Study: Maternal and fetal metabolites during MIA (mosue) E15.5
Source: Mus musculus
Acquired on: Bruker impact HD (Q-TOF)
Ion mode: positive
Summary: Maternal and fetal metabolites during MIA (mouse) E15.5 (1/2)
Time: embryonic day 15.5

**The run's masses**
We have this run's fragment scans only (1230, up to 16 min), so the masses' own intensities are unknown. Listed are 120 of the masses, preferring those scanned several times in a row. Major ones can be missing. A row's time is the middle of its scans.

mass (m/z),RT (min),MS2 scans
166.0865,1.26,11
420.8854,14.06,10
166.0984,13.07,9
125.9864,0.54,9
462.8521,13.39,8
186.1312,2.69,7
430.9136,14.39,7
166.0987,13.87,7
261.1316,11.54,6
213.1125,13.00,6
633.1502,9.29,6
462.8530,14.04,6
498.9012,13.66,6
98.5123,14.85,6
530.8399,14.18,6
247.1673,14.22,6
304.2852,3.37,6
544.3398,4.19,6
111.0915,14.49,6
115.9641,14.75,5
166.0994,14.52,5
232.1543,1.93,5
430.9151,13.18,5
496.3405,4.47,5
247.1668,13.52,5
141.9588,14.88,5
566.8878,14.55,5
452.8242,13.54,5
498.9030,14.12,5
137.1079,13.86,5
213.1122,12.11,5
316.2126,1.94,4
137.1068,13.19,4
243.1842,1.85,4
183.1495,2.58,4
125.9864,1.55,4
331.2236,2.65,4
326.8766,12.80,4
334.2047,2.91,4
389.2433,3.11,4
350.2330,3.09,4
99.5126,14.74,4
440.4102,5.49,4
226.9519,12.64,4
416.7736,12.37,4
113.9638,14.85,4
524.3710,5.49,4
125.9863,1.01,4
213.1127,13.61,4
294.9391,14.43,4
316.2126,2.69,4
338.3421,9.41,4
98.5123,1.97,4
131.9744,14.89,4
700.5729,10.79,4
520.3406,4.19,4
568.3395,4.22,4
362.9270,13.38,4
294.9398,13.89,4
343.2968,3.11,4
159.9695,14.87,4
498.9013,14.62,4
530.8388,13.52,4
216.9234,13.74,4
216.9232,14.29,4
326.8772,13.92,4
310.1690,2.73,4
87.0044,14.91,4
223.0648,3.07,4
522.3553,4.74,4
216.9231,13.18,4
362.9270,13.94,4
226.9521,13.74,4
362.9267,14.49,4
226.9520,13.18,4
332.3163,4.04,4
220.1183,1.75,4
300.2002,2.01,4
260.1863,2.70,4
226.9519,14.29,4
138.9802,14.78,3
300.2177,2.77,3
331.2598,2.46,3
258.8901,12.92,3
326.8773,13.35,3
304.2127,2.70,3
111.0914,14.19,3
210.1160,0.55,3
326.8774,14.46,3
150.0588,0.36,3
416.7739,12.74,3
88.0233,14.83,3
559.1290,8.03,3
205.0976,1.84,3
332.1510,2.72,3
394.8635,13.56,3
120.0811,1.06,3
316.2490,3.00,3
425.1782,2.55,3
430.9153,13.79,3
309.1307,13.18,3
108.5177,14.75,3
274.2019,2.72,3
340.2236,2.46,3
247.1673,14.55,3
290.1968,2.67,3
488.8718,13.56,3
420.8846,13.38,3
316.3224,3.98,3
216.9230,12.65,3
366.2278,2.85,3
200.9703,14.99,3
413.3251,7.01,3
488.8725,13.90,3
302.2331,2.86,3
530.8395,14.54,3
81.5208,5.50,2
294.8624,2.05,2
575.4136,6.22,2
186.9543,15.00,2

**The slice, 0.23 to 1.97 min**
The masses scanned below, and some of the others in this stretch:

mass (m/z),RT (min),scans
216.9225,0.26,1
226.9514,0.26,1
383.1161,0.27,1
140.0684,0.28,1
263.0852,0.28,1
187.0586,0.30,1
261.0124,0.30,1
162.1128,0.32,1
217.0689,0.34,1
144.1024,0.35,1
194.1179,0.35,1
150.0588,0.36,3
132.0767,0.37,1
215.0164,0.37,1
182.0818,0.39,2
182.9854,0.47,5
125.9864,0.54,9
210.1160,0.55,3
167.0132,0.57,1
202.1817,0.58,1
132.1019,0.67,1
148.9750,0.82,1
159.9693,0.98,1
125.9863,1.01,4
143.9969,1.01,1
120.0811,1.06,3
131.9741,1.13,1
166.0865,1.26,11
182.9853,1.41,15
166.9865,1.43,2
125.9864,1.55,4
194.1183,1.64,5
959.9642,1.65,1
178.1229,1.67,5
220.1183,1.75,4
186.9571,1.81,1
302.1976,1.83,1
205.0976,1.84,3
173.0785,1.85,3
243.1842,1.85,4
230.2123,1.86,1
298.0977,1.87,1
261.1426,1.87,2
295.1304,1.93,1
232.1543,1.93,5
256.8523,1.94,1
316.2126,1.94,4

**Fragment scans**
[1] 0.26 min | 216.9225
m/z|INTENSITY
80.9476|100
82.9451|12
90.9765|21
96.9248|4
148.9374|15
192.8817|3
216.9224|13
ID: Reads as salt cluster ion (C2O2ClF3Na3+).

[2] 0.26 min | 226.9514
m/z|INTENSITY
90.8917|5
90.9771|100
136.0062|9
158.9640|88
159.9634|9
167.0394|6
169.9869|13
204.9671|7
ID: Likely salt cluster ion. This scan alone may not settle the call.

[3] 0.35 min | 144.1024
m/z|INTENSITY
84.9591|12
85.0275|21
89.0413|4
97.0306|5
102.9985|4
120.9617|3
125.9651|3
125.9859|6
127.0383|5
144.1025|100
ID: Ion formula probably C7H14NO2+. This scan alone may not settle the call.

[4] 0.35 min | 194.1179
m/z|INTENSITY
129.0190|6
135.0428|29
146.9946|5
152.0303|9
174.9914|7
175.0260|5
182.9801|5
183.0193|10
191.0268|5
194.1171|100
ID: Ion formula probably C11H16NO2+.

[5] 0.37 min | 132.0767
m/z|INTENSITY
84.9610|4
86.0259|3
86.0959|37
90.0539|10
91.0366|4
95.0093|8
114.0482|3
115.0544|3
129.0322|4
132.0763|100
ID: Ion formula probably C4H10N3O2+.

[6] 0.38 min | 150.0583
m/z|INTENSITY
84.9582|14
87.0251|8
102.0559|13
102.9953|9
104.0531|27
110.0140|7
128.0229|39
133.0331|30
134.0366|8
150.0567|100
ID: Ion formula C5H12NO2S+; adduct and structure open.

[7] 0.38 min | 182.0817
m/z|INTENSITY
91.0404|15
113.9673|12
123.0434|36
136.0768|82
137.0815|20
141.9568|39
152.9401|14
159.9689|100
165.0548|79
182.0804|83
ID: Ion formula C9H12NO3+; adduct and structure open.

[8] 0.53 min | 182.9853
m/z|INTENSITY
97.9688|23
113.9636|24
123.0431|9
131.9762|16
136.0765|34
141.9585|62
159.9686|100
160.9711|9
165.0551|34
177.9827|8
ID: Likely inorganic or metal-containing ion.

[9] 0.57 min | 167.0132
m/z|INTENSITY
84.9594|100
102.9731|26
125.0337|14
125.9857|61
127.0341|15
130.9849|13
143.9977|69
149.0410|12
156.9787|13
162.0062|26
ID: Likely inorganic or metal-containing ion.

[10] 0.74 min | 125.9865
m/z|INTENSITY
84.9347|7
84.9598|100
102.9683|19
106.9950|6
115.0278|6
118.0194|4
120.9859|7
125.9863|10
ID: Likely inorganic or metal-containing ion. This scan alone may not settle the call.

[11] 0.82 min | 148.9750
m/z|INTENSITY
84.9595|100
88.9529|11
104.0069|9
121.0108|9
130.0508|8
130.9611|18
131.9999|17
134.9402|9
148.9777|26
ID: Reads as iron adduct ion (FeC2H7NO3+).

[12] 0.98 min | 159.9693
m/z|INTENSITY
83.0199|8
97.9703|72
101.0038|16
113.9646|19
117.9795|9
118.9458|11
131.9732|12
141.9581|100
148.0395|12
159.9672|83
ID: Likely inorganic or metal-containing ion. This scan alone may not settle the call.

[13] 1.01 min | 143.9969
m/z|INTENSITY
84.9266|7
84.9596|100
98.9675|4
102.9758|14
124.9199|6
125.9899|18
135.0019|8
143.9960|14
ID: Ranked ion formulas (unconfirmed): C3H8Cl2NO+, score 0.08.

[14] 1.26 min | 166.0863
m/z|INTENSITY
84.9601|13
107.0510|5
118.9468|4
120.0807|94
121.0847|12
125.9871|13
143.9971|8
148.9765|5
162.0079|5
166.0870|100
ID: Likely Phenylalanine, NC(Cc1ccccc1)C(=O)O (C9H11NO2, [M+H]+). This scan alone may not settle the call.
Structure candidates for C9H11NO2 [M+H]+, most likely first: 0.76 Phenylalanine, NC(Cc1ccccc1)C(=O)O | 0.24 something else
Assigned peaks: 166.0870 C9H12NO2+ (precursor) | 120.0807 C8H10N+ phenylalanine immonium

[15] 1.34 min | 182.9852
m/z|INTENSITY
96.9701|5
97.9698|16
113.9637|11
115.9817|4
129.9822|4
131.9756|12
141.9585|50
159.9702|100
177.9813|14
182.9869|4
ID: Likely inorganic or metal-containing ion.

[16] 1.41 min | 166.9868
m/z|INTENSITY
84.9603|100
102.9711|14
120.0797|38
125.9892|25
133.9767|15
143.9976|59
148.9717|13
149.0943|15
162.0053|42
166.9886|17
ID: Likely inorganic or metal-containing ion.

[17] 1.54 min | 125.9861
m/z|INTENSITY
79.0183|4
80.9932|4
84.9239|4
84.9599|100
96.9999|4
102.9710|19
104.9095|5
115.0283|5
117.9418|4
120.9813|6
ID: Likely inorganic or metal-containing ion. This scan alone may not settle the call.

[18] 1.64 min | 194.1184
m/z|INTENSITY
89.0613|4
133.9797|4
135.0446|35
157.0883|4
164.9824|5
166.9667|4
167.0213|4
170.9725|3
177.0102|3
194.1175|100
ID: Likely formula C11H15NO2 ([M+H]+, ion C11H16NO2+). This scan alone may not settle the call.
Assigned peaks: 194.1175 C11H16NO2+ (precursor) | 157.0883 C11H11N+• | 135.0446 C8H7O2+ (loss of C3H9N)

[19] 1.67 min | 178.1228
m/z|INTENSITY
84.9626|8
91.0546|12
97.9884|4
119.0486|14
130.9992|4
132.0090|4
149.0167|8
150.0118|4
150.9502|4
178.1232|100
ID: Ion formula C11H16NO+; adduct and structure open.

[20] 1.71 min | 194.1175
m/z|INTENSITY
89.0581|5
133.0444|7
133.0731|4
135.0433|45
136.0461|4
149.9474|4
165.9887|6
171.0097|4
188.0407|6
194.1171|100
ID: Ion formula probably C11H16NO2+.
Assigned peaks: 194.1171 C11H16NO2+ (precursor) | 135.0433 C8H7O2+ (loss of C3H9N)

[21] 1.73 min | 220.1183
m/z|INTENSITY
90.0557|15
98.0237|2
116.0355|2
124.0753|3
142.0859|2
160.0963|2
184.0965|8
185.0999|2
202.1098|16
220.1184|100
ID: Ion formula C9H18NO5+; adduct and structure open. Likely class: Organooxygen compounds. This scan alone may not settle the call.
Assigned peaks: 220.1184 C9H18NO5+ (precursor) | 184.0965 C9H14NO3+ (loss of 2 H2O) | 160.0963 C7H14NO3+ (loss of C2H4O2) | 142.0859 C7H12NO2+ (loss of C2H6O3) | 124.0753 C7H10NO+ | 98.0237 C4H4NO2+ | 90.0557 C3H8NO2+

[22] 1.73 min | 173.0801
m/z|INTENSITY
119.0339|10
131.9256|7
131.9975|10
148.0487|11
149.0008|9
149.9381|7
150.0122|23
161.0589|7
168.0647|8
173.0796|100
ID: Ion formula probably C8H13O4+. May be an in-source fragment.

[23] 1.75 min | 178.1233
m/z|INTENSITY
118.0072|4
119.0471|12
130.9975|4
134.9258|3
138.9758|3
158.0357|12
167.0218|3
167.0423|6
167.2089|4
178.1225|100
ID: Ion formula C11H16NO+; adduct and structure open. This scan alone may not settle the call.

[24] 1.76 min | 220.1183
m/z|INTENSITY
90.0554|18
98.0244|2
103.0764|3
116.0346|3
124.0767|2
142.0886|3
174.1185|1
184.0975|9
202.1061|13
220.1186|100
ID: Likely pantothenic acid, CC(C)(CO)C(O)C(=O)NCCC(=O)O (C9H17NO5, [M+H]+). Likely class: Organooxygen compounds. This scan alone may not settle the call.
Structure candidates for C9H17NO5 [M+H]+, most likely first: 0.87 pantothenic acid, CC(C)(CO)C(O)C(=O)NCCC(=O)O | 0.13 something else
Assigned peaks: 220.1186 C9H18NO5+ (precursor) | 202.1061 C9H16NO4+ (loss of H2O) | 116.0346 C4H6NO3+ (piece *C(=O)NCCC(=O)O) | 90.0554 C3H8NO2+

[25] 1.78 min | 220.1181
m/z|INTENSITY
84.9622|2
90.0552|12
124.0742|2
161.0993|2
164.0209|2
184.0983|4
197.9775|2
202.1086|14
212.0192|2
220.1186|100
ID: Ion formula C9H18NO5+; adduct and structure open. This scan alone may not settle the call.

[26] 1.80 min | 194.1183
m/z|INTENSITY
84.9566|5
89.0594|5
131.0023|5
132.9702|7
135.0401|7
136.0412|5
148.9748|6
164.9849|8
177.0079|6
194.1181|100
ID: Ion formula probably C11H16NO2+. This scan alone may not settle the call.

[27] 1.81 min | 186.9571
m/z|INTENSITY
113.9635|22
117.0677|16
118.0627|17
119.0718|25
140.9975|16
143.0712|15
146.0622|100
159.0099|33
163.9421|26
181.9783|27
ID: Unknown.

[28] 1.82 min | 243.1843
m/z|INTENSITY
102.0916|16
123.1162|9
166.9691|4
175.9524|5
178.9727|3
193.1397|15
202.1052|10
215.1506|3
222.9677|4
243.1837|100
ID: Unassigned.

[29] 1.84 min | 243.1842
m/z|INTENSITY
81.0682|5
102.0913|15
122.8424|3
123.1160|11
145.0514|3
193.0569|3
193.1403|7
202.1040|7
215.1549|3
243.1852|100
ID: Unassigned.

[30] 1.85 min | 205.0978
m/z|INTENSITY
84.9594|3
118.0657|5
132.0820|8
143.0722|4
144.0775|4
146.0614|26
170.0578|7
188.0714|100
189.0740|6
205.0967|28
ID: Ion formula probably C11H13N2O2+. This scan alone may not settle the call.

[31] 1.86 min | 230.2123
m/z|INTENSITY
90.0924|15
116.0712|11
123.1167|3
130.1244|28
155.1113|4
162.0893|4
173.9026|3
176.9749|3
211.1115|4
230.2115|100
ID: Ion formula probably C13H28NO2+.

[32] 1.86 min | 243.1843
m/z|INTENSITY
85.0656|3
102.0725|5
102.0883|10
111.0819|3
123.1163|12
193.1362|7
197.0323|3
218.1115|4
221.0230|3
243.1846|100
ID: No confident match or formula.

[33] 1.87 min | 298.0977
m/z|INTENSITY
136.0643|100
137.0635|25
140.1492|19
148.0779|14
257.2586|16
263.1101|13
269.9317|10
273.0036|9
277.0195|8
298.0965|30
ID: Tentatively 5'-methylthioadenosine, CSCC1OC(n2cnc3c(N)ncnc32)C(O)C1O or a related isomer (C11H15N5O3S, [M+H]+).
Structure candidates for C11H15N5O3S [M+H]+, most likely first: 0.39 5'-methylthioadenosine, CSCC1OC(n2cnc3c(N)ncnc32)C(O)C1O | 0.05 CSC1C(O)C(CO)OC1n1cnc2c(N)ncnc21 | 0.04 CC1(n2cnc3c(N)ncnc32)OC(CO)C(O)C1S | 0.52 something else
Assigned peaks: 298.0965 C11H16N5O3S+ (precursor) | 137.0635 C5H13O2S+

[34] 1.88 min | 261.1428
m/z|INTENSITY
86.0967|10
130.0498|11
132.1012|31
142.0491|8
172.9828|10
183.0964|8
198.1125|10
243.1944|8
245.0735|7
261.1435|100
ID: Tentatively gamma-Glutamylleucine, CC(C)CC(NC(=O)CCC(N)C(=O)O)C(=O)O or a related isomer (C11H20N2O5, [M+H]+). Likely class: Carboxylic acids and derivatives.
Structure candidates for C11H20N2O5 [M+H]+, most likely first: 0.36 gamma-Glutamylleucine, CC(C)CC(NC(=O)CCC(N)C(=O)O)C(=O)O | 0.04 gamma-Glu-Ile, CCC(C)C(NC(=O)CCC(N)C(=O)O)C(=O)O | 0.60 something else
Assigned peaks: 261.1435 C11H21N2O5+ (precursor) | 198.1125 C10H16NO3+ (loss of CH5NO2) | 183.0964 C5H15N2O5+ (loss of C6H6) | 142.0491 C6H8NO3+ | 132.1012 C6H14NO2+ | 130.0498 C5H8NO3+ | 86.0967 C5H12N+

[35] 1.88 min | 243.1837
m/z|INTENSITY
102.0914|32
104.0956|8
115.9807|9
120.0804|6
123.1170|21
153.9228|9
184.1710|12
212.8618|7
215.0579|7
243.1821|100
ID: No confident match or formula.

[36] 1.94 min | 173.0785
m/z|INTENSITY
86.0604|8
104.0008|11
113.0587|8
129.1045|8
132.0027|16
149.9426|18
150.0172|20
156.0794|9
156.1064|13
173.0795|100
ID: No confident match or formula.

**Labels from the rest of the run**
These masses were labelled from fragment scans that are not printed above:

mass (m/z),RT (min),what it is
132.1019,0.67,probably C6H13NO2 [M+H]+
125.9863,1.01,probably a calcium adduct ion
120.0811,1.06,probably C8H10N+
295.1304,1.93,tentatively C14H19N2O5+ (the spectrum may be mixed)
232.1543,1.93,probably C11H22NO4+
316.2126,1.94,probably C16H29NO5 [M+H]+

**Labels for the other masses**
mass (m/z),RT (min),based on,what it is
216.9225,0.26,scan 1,probably a salt cluster ion
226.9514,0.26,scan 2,probably a salt cluster ion
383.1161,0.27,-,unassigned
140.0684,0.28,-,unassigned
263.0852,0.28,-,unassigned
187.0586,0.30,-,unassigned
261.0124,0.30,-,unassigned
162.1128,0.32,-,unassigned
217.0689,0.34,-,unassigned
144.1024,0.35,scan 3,tentatively C7H14NO2+
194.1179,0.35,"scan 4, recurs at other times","tentatively C11H16NO2+ (perhaps background, or a peak's tail)"
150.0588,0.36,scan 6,probably C5H12NO2S+
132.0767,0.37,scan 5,tentatively C4H10N3O2+
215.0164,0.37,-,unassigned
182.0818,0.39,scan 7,probably C9H12NO3+
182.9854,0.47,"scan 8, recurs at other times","probably an inorganic or metal-containing ion (perhaps background, or a peak's tail)"
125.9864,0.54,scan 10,probably an inorganic or metal-containing ion
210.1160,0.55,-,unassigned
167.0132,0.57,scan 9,probably an inorganic or metal-containing ion
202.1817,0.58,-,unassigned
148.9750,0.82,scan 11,probably an iron adduct ion
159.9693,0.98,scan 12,probably an inorganic or metal-containing ion
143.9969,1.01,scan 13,unassigned
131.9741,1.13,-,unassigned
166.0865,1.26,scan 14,"likely Phenylalanine, C9H11NO2 [M+H]+"
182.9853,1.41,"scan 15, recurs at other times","probably an inorganic or metal-containing ion (perhaps background, or a peak's tail)"
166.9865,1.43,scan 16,probably an inorganic or metal-containing ion
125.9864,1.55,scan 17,probably an inorganic or metal-containing ion
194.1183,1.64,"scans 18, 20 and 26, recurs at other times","probably C11H15NO2 [M+H]+ (perhaps background, or a peak's tail)"
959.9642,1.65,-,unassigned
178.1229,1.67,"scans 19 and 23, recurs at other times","probably C11H16NO+ (perhaps background, or a peak's tail)"
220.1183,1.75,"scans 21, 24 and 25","likely pantothenic acid, C9H17NO5 [M+H]+"
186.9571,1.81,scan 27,unassigned
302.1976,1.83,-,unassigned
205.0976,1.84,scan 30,tentatively C11H13N2O2+
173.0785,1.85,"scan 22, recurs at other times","tentatively C8H13O4+ (perhaps background, or a peak's tail)"
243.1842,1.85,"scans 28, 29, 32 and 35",unassigned
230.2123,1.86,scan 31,tentatively C13H28NO2+
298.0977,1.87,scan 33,"tentatively 5'-methylthioadenosine or an isomer, C11H15N5O3S [M+H]+"
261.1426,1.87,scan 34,"tentatively gamma-Glutamylleucine or an isomer, C11H20N2O5 [M+H]+"
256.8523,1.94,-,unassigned